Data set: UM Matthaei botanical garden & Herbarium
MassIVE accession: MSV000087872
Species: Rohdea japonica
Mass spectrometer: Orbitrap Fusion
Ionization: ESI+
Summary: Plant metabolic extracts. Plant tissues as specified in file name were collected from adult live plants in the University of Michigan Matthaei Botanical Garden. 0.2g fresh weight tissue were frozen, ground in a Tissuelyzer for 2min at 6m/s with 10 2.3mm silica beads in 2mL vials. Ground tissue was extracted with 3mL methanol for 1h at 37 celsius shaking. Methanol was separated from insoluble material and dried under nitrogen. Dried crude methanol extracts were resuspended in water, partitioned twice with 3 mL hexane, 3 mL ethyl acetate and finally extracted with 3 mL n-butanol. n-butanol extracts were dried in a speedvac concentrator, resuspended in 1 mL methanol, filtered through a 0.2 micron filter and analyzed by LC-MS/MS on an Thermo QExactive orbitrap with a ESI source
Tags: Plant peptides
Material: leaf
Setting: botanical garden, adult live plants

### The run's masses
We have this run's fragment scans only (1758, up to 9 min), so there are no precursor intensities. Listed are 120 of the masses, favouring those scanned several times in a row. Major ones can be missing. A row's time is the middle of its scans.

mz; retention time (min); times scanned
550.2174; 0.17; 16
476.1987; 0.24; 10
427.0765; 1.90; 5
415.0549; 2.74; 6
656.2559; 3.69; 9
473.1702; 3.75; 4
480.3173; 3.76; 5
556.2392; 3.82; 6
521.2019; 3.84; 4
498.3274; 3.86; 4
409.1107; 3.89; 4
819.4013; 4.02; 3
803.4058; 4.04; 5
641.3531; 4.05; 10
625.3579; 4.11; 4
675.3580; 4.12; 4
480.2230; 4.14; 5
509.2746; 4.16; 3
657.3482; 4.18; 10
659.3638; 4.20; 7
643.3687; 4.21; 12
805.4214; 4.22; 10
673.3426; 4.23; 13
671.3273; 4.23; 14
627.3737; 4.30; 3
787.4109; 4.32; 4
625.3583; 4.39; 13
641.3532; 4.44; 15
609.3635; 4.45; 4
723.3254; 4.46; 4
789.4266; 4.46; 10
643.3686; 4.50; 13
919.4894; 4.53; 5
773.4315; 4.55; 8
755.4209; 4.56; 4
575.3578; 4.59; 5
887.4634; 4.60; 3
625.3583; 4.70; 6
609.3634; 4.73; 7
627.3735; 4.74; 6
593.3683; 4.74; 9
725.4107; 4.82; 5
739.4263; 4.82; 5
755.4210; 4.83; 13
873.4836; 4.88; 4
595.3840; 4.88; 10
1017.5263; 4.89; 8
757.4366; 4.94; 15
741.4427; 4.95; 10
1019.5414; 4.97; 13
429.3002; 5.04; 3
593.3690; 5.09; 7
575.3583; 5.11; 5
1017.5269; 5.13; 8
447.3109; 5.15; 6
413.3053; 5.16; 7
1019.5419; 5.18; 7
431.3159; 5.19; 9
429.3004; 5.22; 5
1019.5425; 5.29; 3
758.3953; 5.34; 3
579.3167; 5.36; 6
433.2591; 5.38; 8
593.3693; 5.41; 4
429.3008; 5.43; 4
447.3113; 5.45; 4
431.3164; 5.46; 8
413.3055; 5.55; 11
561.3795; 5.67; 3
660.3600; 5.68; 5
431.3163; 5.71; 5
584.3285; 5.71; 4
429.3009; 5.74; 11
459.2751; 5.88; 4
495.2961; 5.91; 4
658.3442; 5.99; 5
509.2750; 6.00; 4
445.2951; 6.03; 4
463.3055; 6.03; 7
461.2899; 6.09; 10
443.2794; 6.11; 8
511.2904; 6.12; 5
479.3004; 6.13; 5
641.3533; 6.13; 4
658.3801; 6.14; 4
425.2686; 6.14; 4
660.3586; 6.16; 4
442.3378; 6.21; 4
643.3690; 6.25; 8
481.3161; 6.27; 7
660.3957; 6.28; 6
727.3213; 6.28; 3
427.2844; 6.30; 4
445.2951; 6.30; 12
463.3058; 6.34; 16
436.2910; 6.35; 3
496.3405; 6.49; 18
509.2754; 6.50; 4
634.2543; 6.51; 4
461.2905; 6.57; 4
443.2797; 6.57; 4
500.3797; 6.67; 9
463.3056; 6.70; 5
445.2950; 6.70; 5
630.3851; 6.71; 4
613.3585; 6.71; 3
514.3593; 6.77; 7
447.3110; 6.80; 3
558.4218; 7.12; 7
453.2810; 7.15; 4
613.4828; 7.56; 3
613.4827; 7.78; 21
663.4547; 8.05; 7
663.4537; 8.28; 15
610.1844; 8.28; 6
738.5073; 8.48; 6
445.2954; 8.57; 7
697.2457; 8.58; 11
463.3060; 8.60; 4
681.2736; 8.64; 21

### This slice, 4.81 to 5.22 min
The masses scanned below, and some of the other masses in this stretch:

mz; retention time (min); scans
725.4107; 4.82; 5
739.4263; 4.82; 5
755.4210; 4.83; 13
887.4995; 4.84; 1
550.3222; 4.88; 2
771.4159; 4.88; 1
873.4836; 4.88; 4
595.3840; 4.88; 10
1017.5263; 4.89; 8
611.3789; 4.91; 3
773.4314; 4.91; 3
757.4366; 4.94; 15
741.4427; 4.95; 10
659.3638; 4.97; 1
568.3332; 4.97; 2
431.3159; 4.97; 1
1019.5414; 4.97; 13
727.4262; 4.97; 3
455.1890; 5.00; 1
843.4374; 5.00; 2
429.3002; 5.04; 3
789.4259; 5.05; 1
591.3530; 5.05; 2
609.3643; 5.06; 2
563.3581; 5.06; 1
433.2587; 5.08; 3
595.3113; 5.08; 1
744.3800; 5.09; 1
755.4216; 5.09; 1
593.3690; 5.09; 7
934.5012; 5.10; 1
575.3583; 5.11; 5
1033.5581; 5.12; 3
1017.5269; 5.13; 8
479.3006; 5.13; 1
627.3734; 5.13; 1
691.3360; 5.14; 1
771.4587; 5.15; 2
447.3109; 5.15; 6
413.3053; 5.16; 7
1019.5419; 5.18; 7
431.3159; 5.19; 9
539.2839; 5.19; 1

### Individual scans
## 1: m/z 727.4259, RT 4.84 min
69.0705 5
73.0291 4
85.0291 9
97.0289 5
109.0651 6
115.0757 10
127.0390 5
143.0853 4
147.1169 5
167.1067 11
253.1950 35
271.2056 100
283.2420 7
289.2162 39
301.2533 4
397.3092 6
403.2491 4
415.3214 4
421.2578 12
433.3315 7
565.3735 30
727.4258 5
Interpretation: Likely formula C38H62O13 ([M+H]+, ion C38H63O13+). (p = 0.82).
Annotated peaks: 727.4258 C38H63O13+ (precursor); 565.3735 C32H53O8+; 433.3315 C27H45O4+; 421.2578 C24H37O6+; 415.3214 C27H43O3+; 403.2491 C24H35O5+; 397.3092 C27H41O2+; 301.2533 C21H33O+; 289.2162 C19H29O2+; 283.2420 C21H31+; 271.2056 C19H27O+; 253.1950 C19H25+; 167.1067 C10H15O2+; 147.1169 C11H15+; 143.0853 C11H11+; 127.0390 C6H7O3+; 115.0757 C6H11O2+; 109.0651 C7H9O+; 97.0289 C5H5O2+; 85.0291 C4H5O2+; 73.0291 C3H5O2+; 69.0705 C5H9+

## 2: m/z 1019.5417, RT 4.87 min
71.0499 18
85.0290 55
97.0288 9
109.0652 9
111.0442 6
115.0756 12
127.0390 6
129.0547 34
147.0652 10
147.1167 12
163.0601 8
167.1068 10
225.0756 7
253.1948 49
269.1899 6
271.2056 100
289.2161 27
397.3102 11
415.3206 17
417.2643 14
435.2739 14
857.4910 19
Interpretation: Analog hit: Protodioscin | CC(CCC1(O)OC2CC3C4CC=C5CC(OC6OC(CO)C(OC7OC(C)C(O)C(O)C7O)C(O)C6OC6OC(C)C(O)C(O)C6O)CCC5(C)C4CCC3(C)C2C1C)COC1OC(CO)C(O)C(O)C1O | [M+H-H2O]+ | delta -12.0000 | -C. Ion formula C50H83O21+. Treat the relationship as a lead only.
Annotated peaks: 857.4910 C44H73O16+; 415.3206 C27H43O3+; 397.3102 C27H41O2+; 271.2056 C19H27O+; 253.1948 C19H25+; 167.1068 C10H15O2+; 163.0601 C6H11O5+; 147.1167 C11H15+; 147.0652 C6H11O4+; 129.0547 C6H9O3+; 127.0390 C6H7O3+; 115.0756 C6H11O2+; 111.0442 C6H7O2+; 109.0652 C7H9O+; 97.0288 C5H5O2+; 85.0290 C4H5O2+; 71.0499 C4H7O+

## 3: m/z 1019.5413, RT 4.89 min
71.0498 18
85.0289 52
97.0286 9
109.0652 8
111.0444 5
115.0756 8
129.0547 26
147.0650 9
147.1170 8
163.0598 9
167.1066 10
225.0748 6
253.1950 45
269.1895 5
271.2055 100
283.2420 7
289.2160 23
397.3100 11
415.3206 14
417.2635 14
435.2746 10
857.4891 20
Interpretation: Level 3: related to the [M+H-H2O]+ ion of Protodioscin, CC(CCC1(O)OC2CC3C4CC=C5CC(OC6OC(CO)C(OC7OC(C)C(O)C(O)C7O)C(O)C6OC6OC(C)C(O)C(O)C6O)CCC5(C)C4CCC3(C)C2C1C)COC1OC(CO)C(O)C(O)C1O, with -C (-12.0000 Da). That gives C50H83O21+. The formula is firmer than the structure.
Annotated peaks: 857.4891 C44H73O16+; 415.3206 C27H43O3+; 397.3100 C27H41O2+; 283.2420 C21H31+; 271.2055 C19H27O+; 253.1950 C19H25+; 167.1066 C10H15O2+; 163.0598 C6H11O5+; 147.1170 C11H15+; 147.0650 C6H11O4+; 129.0547 C6H9O3+; 115.0756 C6H11O2+; 111.0444 C6H7O2+; 109.0652 C7H9O+; 97.0286 C5H5O2+; 85.0289 C4H5O2+; 71.0498 C4H7O+

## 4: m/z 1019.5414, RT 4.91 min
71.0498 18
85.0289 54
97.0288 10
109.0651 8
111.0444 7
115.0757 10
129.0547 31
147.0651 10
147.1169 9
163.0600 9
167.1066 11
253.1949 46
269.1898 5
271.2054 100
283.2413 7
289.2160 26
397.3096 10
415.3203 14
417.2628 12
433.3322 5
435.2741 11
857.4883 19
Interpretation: Level 3: related to the [M+H-H2O]+ ion of Protodioscin, CC(CCC1(O)OC2CC3C4CC=C5CC(OC6OC(CO)C(OC7OC(C)C(O)C(O)C7O)C(O)C6OC6OC(C)C(O)C(O)C6O)CCC5(C)C4CCC3(C)C2C1C)COC1OC(CO)C(O)C(O)C1O, with -C (-12.0000 Da). Ion formula C50H83O21+. The formula is firmer than the structure.
Annotated peaks: 857.4883 C44H73O16+; 415.3203 C27H43O3+; 397.3096 C27H41O2+; 283.2413 C21H31+; 271.2054 C19H27O+; 253.1949 C19H25+; 167.1066 C10H15O2+; 163.0600 C6H11O5+; 147.1169 C11H15+; 147.0651 C6H11O4+; 129.0547 C6H9O3+; 115.0757 C6H11O2+; 111.0444 C6H7O2+; 109.0651 C7H9O+; 97.0288 C5H5O2+; 85.0289 C4H5O2+; 71.0498 C4H7O+

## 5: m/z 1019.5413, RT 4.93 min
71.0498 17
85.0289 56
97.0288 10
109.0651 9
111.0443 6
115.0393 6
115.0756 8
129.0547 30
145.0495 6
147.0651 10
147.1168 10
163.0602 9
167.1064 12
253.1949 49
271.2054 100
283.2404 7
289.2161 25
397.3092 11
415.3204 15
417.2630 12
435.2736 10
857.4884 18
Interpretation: Level 3: related to the [M+H-H2O]+ ion of Protodioscin, CC(CCC1(O)OC2CC3C4CC=C5CC(OC6OC(CO)C(OC7OC(C)C(O)C(O)C7O)C(O)C6OC6OC(C)C(O)C(O)C6O)CCC5(C)C4CCC3(C)C2C1C)COC1OC(CO)C(O)C(O)C1O, with -C (-12.0000 Da). Ion formula C50H83O21+. The scaffold is a hypothesis.
Annotated peaks: 857.4884 C44H73O16+; 415.3204 C27H43O3+; 397.3092 C27H41O2+; 271.2054 C19H27O+; 253.1949 C19H25+; 167.1064 C10H15O2+; 163.0602 C6H11O5+; 147.1168 C11H15+; 147.0651 C6H11O4+; 145.0495 C6H9O4+; 129.0547 C6H9O3+; 115.0756 C6H11O2+; 115.0393 C5H7O3+; 111.0443 C6H7O2+; 109.0651 C7H9O+; 97.0288 C5H5O2+; 85.0289 C4H5O2+; 71.0498 C4H7O+

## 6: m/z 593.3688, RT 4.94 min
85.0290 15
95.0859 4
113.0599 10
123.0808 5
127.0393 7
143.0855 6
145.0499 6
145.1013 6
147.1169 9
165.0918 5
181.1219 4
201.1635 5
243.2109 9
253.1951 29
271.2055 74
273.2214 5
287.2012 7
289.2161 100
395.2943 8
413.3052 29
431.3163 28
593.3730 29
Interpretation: Ion formula C33H53O9+; adduct and structure open. (p = 1.00).
Annotated peaks: 593.3730 C33H53O9+ (precursor); 431.3163 C27H43O4+; 413.3052 C27H41O3+; 395.2943 C27H39O2+; 289.2161 C19H29O2+; 287.2012 C19H27O2+; 273.2214 C19H29O+; 271.2055 C19H27O+; 253.1951 C19H25+; 243.2109 C18H27+; 201.1635 C15H21+; 181.1219 C11H17O2+; 165.0918 C10H13O2+; 147.1169 C11H15+; 145.1013 C11H13+; 145.0499 C6H9O4+; 143.0855 C11H11+; 127.0393 C6H7O3+; 123.0808 C8H11O+; 113.0599 C6H9O2+; 85.0290 C4H5O2+

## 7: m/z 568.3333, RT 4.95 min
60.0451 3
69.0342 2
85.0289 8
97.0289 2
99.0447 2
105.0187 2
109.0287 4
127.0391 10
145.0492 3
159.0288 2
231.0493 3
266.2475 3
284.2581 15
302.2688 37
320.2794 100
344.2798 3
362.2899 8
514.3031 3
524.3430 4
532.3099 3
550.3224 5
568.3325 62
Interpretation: Likely formula C26H49NO12 ([M+H]+, ion C26H50NO12+). (p = 0.98).
Annotated peaks: 568.3325 C26H50NO12+ (precursor); 550.3224 C26H48NO11+; 362.2899 C19H40NO5+; 320.2794 C17H38NO4+; 302.2688 C17H36NO3+; 284.2581 C17H34NO2+; 127.0391 C6H7O3+; 109.0287 C6H5O2+; 85.0289 C4H5O2+

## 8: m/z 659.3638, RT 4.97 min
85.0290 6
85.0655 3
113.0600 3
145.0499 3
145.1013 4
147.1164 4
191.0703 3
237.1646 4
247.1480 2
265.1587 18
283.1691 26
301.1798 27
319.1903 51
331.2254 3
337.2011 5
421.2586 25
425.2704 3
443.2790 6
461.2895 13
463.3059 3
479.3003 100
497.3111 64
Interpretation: Likely formula C33H54O13 ([M+H]+, ion C33H55O13+). (p = 0.91). Likely class: Steroids and steroid derivatives.
Annotated peaks: 497.3111 C27H45O8+; 479.3003 C27H43O7+; 461.2895 C27H41O6+; 421.2586 C24H37O6+; 337.2011 C19H29O5+; 319.1903 C19H27O4+; 301.1798 C19H25O3+; 283.1691 C19H23O2+; 265.1587 C19H21O+; 145.1013 C11H13+; 85.0290 C4H5O2+

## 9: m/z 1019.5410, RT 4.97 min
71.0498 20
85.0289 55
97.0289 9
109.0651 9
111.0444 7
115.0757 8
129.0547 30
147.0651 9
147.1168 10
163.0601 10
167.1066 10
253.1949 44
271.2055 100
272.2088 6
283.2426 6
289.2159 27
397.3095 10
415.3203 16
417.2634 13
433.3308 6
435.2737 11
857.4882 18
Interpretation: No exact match. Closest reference: Protodioscin, CC(CCC1(O)OC2CC3C4CC=C5CC(OC6OC(CO)C(OC7OC(C)C(O)C(O)C7O)C(O)C6OC6OC(C)C(O)C(O)C6O)CCC5(C)C4CCC3(C)C2C1C)COC1OC(CO)C(O)C(O)C1O ([M+H-H2O]+ 1031.5421), shifted by -12.0000 (-C). That gives C50H83O21+. The formula is firmer than the structure.
Annotated peaks: 857.4882 C44H73O16+; 415.3203 C27H43O3+; 397.3095 C27H41O2+; 283.2426 C21H31+; 271.2055 C19H27O+; 253.1949 C19H25+; 167.1066 C10H15O2+; 163.0601 C6H11O5+; 147.1168 C11H15+; 147.0651 C6H11O4+; 129.0547 C6H9O3+; 115.0757 C6H11O2+; 111.0444 C6H7O2+; 109.0651 C7H9O+; 97.0289 C5H5O2+; 85.0289 C4H5O2+; 71.0498 C4H7O+

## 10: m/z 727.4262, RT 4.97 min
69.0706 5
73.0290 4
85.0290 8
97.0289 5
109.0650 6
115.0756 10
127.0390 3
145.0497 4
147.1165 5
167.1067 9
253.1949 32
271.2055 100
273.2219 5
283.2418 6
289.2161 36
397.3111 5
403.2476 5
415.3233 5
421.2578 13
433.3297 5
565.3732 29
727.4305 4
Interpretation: Likely formula C38H62O13 ([M+H]+, ion C38H63O13+). (p = 0.82).
Annotated peaks: 727.4305 C38H63O13+ (precursor); 565.3732 C32H53O8+; 421.2578 C24H37O6+; 403.2476 C24H35O5+; 397.3111 C27H41O2+; 289.2161 C19H29O2+; 283.2418 C21H31+; 273.2219 C19H29O+; 271.2055 C19H27O+; 253.1949 C19H25+; 167.1067 C10H15O2+; 147.1165 C11H15+; 115.0756 C6H11O2+; 109.0650 C7H9O+; 97.0289 C5H5O2+; 85.0290 C4H5O2+; 73.0290 C3H5O2+; 69.0706 C5H9+

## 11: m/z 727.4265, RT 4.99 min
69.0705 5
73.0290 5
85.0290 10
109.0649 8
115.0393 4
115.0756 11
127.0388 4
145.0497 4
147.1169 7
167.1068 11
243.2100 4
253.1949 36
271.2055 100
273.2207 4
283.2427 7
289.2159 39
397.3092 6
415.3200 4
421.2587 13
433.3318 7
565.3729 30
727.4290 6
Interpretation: Likely formula C38H62O13 ([M+H]+, ion C38H63O13+). (p = 0.82).
Annotated peaks: 727.4290 C38H63O13+ (precursor); 565.3729 C32H53O8+; 433.3318 C27H45O4+; 421.2587 C24H37O6+; 415.3200 C27H43O3+; 397.3092 C27H41O2+; 289.2159 C19H29O2+; 283.2427 C21H31+; 273.2207 C19H29O+; 271.2055 C19H27O+; 253.1949 C19H25+; 243.2100 C18H27+; 167.1068 C10H15O2+; 147.1169 C11H15+; 145.0497 C6H9O4+; 127.0388 C6H7O3+; 115.0756 C6H11O2+; 115.0393 C5H7O3+; 109.0649 C7H9O+; 85.0290 C4H5O2+; 73.0290 C3H5O2+; 69.0705 C5H9+

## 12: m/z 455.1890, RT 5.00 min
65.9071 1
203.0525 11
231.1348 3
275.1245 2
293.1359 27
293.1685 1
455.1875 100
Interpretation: Likely formula C20H32O10 ([M+Na]+, ion C20H32NaO10+). (p = 0.99).
Annotated peaks: 455.1875 C20H32NaO10+ (precursor); 293.1359 C14H22NaO5+; 231.1348 C13H20NaO2+; 203.0525 C6H12NaO6+

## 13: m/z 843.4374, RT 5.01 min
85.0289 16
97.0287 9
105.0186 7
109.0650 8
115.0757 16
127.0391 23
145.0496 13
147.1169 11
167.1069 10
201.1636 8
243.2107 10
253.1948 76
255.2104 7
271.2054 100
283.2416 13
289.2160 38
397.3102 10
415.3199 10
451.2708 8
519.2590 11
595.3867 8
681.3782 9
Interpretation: Likely formula C42H66O17 ([M+H]+, ion C42H67O17+). (p = 0.85). Likely class: Steroids and steroid derivatives.
Annotated peaks: 519.2590 C28H39O9+; 415.3199 C27H43O3+; 397.3102 C27H41O2+; 289.2160 C19H29O2+; 283.2416 C21H31+; 271.2054 C19H27O+; 255.2104 C19H27+; 253.1948 C19H25+; 243.2107 C18H27+; 201.1636 C15H21+; 167.1069 C10H15O2+; 147.1169 C11H15+; 145.0496 C6H9O4+; 127.0391 C6H7O3+; 115.0757 C6H11O2+; 109.0650 C7H9O+; 105.0186 C3H5O4+; 97.0287 C5H5O2+; 85.0289 C4H5O2+

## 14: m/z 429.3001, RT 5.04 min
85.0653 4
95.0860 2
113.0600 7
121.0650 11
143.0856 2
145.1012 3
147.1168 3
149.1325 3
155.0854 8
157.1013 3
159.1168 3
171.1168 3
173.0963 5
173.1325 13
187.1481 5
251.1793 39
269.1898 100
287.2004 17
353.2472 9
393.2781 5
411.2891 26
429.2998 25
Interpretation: Ion formula C27H41O4+; adduct and structure open. (p = 1.00).
Annotated peaks: 429.2998 C27H41O4+ (precursor); 411.2891 C27H39O3+; 393.2781 C27H37O2+; 353.2472 C24H33O2+; 287.2004 C19H27O2+; 269.1898 C19H25O+; 251.1793 C19H23+; 187.1481 C14H19+; 173.1325 C13H17+; 173.0963 C12H13O+; 155.0854 C12H11+; 121.0650 C8H9O+; 113.0600 C6H9O2+; 85.0653 C5H9O+

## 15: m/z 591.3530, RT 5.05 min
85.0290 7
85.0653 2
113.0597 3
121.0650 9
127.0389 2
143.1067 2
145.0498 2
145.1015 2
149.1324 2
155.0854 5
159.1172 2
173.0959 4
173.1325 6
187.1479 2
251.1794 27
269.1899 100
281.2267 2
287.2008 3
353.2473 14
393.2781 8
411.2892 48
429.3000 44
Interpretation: Ion formula C33H51O9+; adduct and structure open. (p = 1.00).
Annotated peaks: 429.3000 C27H41O4+; 411.2892 C27H39O3+; 393.2781 C27H37O2+; 353.2473 C24H33O2+; 269.1899 C19H25O+; 251.1794 C19H23+; 173.1325 C13H17+; 155.0854 C12H11+; 121.0650 C8H9O+; 85.0290 C4H5O2+

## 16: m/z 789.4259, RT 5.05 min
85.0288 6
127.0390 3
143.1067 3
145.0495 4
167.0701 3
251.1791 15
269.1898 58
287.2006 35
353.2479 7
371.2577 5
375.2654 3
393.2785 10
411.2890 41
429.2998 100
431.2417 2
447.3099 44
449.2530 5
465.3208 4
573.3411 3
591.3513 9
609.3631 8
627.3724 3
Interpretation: Tentative composition C39H65O16+. (p = 0.83). Likely class: Steroids and steroid derivatives.
Annotated peaks: 609.3631 C33H53O10+; 449.2530 C25H37O7+; 447.3099 C27H43O5+; 429.2998 C27H41O4+; 411.2890 C27H39O3+; 393.2785 C27H37O2+; 371.2577 C24H35O3+; 353.2479 C24H33O2+; 287.2006 C19H27O2+; 269.1898 C19H25O+; 251.1791 C19H23+; 85.0288 C4H5O2+

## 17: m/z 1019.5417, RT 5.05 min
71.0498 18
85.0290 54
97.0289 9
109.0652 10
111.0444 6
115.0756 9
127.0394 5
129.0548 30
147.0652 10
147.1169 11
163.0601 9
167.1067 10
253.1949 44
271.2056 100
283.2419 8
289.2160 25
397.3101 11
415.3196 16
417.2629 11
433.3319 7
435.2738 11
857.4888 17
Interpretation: Likely formula C50H82O21 ([M+H]+, ion C50H83O21+). (p = 0.83).
Annotated peaks: 857.4888 C44H73O16+; 435.2738 C25H39O6+; 433.3319 C27H45O4+; 417.2629 C25H37O5+; 397.3101 C27H41O2+; 289.2160 C19H29O2+; 283.2419 C21H31+; 271.2056 C19H27O+; 253.1949 C19H25+; 167.1067 C10H15O2+; 163.0601 C6H11O5+; 147.1169 C11H15+; 147.0652 C6H11O4+; 129.0548 C6H9O3+; 127.0394 C6H7O3+; 115.0756 C6H11O2+; 111.0444 C6H7O2+; 109.0652 C7H9O+; 97.0289 C5H5O2+; 85.0290 C4H5O2+; 71.0498 C4H7O+

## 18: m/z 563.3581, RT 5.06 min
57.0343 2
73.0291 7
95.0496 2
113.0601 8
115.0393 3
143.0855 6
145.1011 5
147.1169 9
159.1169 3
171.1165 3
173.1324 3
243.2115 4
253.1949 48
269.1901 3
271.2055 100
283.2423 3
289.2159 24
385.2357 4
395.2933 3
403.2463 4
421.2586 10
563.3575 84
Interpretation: Likely formula C32H50O8 ([M+H]+, ion C32H51O8+). (p = 0.95).
Annotated peaks: 563.3575 C32H51O8+ (precursor); 421.2586 C24H37O6+; 289.2159 C19H29O2+; 271.2055 C19H27O+; 253.1949 C19H25+; 147.1169 C11H15+; 145.1011 C11H13+; 143.0855 C11H11+; 113.0601 C6H9O2+; 73.0291 C3H5O2+
Chance of each structure for C32H50O8 [M+H]+: C=C1CCC2(OC1)OC1CC3C4CCC5CC(O)CC(OC6OCC(O)C(O)C6O)C5(C)C4CCC3(C)C1C2C 19%; C=C1CCC2(OC1)OC1CC3C4CCC5CC(OC6OCC(O)C(O)C6O)CC(O)C5(C)C4CCC3(C)C1C2C (in silico) 5%; other 76%

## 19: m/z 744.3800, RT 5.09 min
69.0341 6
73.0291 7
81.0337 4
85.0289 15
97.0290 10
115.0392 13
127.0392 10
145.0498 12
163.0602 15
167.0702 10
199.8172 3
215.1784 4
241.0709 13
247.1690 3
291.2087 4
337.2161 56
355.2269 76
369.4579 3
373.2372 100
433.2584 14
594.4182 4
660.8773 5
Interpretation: Likely formula C36H54O15 ([M+NH4]+, ion C36H58NO15+). (p = 0.99).
Annotated peaks: 433.2584 C25H37O6+; 373.2372 C23H33O4+; 355.2269 C23H31O3+; 337.2161 C23H29O2+; 241.0709 C11H13O6+; 167.0702 C9H11O3+; 163.0602 C6H11O5+; 145.0498 C6H9O4+; 127.0392 C6H7O3+; 115.0392 C5H7O3+; 97.0290 C5H5O2+; 85.0289 C4H5O2+; 73.0291 C3H5O2+; 69.0341 C4H5O+
Chance of each structure for C36H54O15 [M+NH4]+: CC(=O)OC1CC2(O)C3CCC4CC(OC5OC(COC6OCC(O)C(O)C6O)C(O)C(O)C5O)CCC4(C)C3CCC2(C)C1C1=CC(=O)OC1 (in silico) 8%; CC(=O)OC1CC2(O)C3CCC4CC(OC5OC(CO)C(OC6OCC(O)C(O)C6O)C(O)C5O)CCC4(C)C3CCC2(C)C1C1=CC(=O)OC1 (in silico) 7%; other 85%

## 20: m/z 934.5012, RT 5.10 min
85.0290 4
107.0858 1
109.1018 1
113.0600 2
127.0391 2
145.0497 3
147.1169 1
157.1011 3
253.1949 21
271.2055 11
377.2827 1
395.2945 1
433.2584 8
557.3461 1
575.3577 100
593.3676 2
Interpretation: Likely formula C45H72O19 ([M+NH4]+, ion C45H76NO19+). (p = 0.96).
Annotated peaks: 575.3577 C33H51O8+; 433.2584 C25H37O6+; 271.2055 C19H27O+; 253.1949 C19H25+; 85.0290 C4H5O2+

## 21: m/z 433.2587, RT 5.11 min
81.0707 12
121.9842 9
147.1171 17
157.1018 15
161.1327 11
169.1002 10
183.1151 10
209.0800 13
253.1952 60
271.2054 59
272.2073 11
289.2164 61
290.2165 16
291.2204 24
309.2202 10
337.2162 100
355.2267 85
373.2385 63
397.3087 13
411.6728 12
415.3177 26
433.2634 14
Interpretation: Tentative composition C25H37O6+. (p = 0.71).
Annotated peaks: 433.2634 C25H37O6+ (precursor); 373.2385 C23H33O4+; 355.2267 C23H31O3+; 337.2162 C23H29O2+; 289.2164 C19H29O2+; 271.2054 C19H27O+; 253.1952 C19H25+; 209.0800 C11H13O4+; 161.1327 C12H17+; 157.1018 C12H13+; 147.1171 C11H15+; 81.0707 C6H9+
Chance of each structure for C25H36O6 [M+H]+: Oleandrigenin, CC(=O)OC1CC2(O)C3CCC4CC(O)CCC4(C)C3CCC2(C)C1C1=CC(=O)OC1 7%; 3-O-Acetylperiplogenin, CC(=O)OC1CCC2(C)C3CCC4(C)C(C5=CC(=O)OC5)CCC4(O)C3CCC2(O)C1 5%; other 88%

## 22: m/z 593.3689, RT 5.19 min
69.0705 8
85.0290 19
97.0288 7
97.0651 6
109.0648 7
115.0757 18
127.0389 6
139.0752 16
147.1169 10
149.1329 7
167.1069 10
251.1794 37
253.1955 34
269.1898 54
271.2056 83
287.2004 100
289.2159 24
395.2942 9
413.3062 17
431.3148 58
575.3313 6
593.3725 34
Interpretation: Likely formula C33H52O9 ([M+H]+, ion C33H53O9+). (p = 0.72). Likely class: Steroids and steroid derivatives.
Annotated peaks: 593.3725 C33H53O9+ (precursor); 431.3148 C27H43O4+; 413.3062 C27H41O3+; 395.2942 C27H39O2+; 289.2159 C19H29O2+; 287.2004 C19H27O2+; 271.2056 C19H27O+; 269.1898 C19H25O+; 253.1955 C19H25+; 251.1794 C19H23+; 167.1069 C10H15O2+; 149.1329 C11H17+; 147.1169 C11H15+; 139.0752 C8H11O2+; 127.0389 C6H7O3+; 115.0757 C6H11O2+; 109.0648 C7H9O+; 97.0651 C6H9O+; 97.0288 C5H5O2+; 85.0290 C4H5O2+; 69.0705 C5H9+

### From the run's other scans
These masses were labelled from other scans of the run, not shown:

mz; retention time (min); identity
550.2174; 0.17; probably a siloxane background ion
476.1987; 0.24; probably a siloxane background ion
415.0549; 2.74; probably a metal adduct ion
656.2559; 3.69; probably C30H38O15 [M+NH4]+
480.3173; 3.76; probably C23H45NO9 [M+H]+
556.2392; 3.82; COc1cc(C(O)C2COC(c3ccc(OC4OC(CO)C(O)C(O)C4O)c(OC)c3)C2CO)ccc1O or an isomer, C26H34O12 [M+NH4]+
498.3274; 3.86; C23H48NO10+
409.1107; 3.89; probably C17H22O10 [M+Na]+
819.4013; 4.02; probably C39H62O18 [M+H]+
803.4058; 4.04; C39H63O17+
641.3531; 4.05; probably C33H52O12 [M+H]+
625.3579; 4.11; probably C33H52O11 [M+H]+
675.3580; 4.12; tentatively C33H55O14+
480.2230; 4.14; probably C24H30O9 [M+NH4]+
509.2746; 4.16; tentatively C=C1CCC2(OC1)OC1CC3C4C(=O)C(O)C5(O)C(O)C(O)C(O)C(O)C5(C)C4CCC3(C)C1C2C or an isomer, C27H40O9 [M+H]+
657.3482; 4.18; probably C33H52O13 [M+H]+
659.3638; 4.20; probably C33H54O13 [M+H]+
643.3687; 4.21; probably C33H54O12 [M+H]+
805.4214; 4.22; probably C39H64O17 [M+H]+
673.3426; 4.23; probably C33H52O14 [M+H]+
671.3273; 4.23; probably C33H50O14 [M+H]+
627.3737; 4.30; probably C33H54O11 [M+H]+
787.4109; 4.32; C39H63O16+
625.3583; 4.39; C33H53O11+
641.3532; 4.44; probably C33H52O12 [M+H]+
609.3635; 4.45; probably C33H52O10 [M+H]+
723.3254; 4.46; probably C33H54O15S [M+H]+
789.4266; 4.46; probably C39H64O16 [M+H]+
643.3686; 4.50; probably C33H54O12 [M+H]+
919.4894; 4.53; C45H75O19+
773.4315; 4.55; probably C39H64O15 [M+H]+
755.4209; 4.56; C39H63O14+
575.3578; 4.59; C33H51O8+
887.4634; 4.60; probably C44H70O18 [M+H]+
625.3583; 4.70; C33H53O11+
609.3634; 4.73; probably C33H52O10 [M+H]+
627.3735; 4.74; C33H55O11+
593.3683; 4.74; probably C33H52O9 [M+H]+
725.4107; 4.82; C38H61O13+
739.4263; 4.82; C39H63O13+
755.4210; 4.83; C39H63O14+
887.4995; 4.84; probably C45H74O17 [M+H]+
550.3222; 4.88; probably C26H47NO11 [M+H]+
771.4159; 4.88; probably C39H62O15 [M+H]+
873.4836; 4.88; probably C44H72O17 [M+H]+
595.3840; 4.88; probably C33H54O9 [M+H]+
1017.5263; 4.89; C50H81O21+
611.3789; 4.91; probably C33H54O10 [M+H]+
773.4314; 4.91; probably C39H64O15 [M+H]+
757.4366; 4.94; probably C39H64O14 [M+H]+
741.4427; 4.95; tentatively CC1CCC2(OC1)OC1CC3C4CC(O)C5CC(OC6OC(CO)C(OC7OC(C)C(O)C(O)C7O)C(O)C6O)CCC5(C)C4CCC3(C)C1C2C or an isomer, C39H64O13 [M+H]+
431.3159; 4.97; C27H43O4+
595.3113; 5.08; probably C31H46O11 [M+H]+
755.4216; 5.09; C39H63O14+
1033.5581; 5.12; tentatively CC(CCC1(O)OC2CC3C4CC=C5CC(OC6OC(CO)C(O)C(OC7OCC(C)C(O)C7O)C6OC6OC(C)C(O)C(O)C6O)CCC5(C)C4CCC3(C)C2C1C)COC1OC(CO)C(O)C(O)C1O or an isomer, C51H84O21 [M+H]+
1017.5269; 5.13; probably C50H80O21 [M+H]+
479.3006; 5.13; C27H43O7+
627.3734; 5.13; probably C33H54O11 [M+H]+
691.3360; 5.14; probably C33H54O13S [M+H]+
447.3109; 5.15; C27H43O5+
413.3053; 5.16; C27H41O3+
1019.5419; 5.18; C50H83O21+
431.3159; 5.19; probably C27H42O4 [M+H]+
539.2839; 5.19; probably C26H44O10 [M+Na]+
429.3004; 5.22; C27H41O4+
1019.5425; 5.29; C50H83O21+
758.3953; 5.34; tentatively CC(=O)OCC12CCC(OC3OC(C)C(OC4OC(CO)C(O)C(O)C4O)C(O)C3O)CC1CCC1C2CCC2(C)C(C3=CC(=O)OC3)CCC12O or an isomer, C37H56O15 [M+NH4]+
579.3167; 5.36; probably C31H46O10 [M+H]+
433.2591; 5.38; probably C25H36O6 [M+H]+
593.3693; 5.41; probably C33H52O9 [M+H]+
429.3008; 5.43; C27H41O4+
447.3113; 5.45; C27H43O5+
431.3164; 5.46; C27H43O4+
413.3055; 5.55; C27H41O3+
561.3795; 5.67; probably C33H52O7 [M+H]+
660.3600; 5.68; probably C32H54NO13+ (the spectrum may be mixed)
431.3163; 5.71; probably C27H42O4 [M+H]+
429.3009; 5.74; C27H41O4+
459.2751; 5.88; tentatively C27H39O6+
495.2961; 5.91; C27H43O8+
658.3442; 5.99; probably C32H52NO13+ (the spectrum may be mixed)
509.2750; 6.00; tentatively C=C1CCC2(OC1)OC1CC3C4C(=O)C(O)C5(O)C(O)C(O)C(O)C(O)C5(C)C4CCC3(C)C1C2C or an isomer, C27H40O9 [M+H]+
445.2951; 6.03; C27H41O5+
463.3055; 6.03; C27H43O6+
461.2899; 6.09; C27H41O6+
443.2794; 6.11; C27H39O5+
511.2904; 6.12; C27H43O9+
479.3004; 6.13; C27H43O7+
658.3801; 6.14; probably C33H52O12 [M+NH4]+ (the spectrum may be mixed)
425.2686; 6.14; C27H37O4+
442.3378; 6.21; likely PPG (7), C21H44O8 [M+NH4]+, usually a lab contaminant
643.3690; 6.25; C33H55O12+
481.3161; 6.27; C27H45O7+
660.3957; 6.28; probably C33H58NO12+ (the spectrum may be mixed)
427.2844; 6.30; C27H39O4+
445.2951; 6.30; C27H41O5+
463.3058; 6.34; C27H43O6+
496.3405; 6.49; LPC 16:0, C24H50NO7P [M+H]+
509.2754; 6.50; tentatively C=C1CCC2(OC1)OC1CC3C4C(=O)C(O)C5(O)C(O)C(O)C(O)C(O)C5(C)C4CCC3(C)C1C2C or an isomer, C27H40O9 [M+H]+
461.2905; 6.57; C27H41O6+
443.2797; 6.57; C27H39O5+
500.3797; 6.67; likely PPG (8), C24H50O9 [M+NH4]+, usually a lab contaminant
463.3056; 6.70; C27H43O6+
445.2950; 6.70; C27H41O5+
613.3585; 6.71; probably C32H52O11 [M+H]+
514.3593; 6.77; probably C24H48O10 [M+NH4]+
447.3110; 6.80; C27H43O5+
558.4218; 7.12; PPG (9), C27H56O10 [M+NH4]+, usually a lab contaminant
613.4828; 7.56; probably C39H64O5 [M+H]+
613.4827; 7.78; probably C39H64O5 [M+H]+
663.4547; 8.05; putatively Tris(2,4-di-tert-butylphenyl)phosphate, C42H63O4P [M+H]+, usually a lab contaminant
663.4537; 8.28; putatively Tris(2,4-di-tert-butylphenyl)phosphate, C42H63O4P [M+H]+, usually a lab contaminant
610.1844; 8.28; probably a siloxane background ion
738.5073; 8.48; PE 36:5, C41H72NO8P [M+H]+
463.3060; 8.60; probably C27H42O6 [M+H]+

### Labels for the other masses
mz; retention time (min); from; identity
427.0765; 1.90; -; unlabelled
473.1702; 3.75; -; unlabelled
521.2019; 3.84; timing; probably [M+H-H2O]+ of the molecule that gives 556.2392 (C26H34O12)
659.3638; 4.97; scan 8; probably C33H54O13 [M+H]+
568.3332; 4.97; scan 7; probably C26H49NO12 [M+H]+
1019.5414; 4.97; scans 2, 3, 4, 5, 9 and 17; probably C50H82O21 [M+H]+
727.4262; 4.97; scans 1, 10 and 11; probably C38H62O13 [M+H]+
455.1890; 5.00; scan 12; probably C20H32O10 [M+Na]+
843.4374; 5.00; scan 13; probably C42H66O17 [M+H]+
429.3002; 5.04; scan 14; C27H41O4+
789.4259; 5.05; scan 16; tentatively C39H65O16+
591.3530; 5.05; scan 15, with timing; probably [M+H-2H2O]+ of the molecule that gives 627.3734 (C33H54O11)
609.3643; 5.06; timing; probably [M+H-H2O]+ of the molecule that gives 627.3734 (C33H54O11)
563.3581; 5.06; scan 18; probably C32H50O8 [M+H]+
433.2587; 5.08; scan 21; tentatively C25H37O6+
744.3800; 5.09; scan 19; probably C36H54O15 [M+NH4]+
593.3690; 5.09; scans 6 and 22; probably C33H52O9 [M+H]+
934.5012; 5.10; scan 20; probably C45H72O19 [M+NH4]+
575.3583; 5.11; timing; probably [M+H-H2O]+ of the molecule that gives 593.3690 (C33H52O9)
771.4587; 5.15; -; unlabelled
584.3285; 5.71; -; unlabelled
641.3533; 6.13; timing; probably [M+H]+ of the molecule that gives 658.3801 (C33H52O12)
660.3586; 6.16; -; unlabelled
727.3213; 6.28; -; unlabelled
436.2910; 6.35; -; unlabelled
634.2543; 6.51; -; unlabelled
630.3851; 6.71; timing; probably [M+NH4]+ of the molecule that gives 613.3585 (C32H52O11)
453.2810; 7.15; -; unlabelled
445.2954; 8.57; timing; probably [M+H-H2O]+ of the molecule that gives 463.3060 (C27H42O6)
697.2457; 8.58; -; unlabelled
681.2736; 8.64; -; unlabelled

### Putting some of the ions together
- At 3.82 min, 2 masses probably come from one molecule, COc1cc(C(O)C2COC(c3ccc(OC4OC(CO)C(O)C(O)C4O)c(OC)c3)C2CO)ccc1O or an isomer (C26H34O12): 556.2392 [M+NH4]+ and 521.2019 [M+H-H2O]+.
- At 5.09 min, 2 masses probably come from one molecule, C33H52O9: 593.3690 [M+H]+ and 575.3583 [M+H-H2O]+.
- At 5.13 min, 3 masses probably come from one molecule, C33H54O11: 627.3734 [M+H]+, 609.3643 [M+H-H2O]+ and 591.3530 [M+H-2H2O]+.
- At 6.14 min, 2 masses probably come from one molecule, C33H52O12: 658.3801 [M+NH4]+ and 641.3533 [M+H]+.
- At 6.71 min, 2 masses probably come from one molecule, C32H52O11: 613.3585 [M+H]+ and 630.3851 [M+NH4]+.
- At 8.60 min, 2 masses probably come from one molecule, C27H42O6: 463.3060 [M+H]+ and 445.2954 [M+H-H2O]+.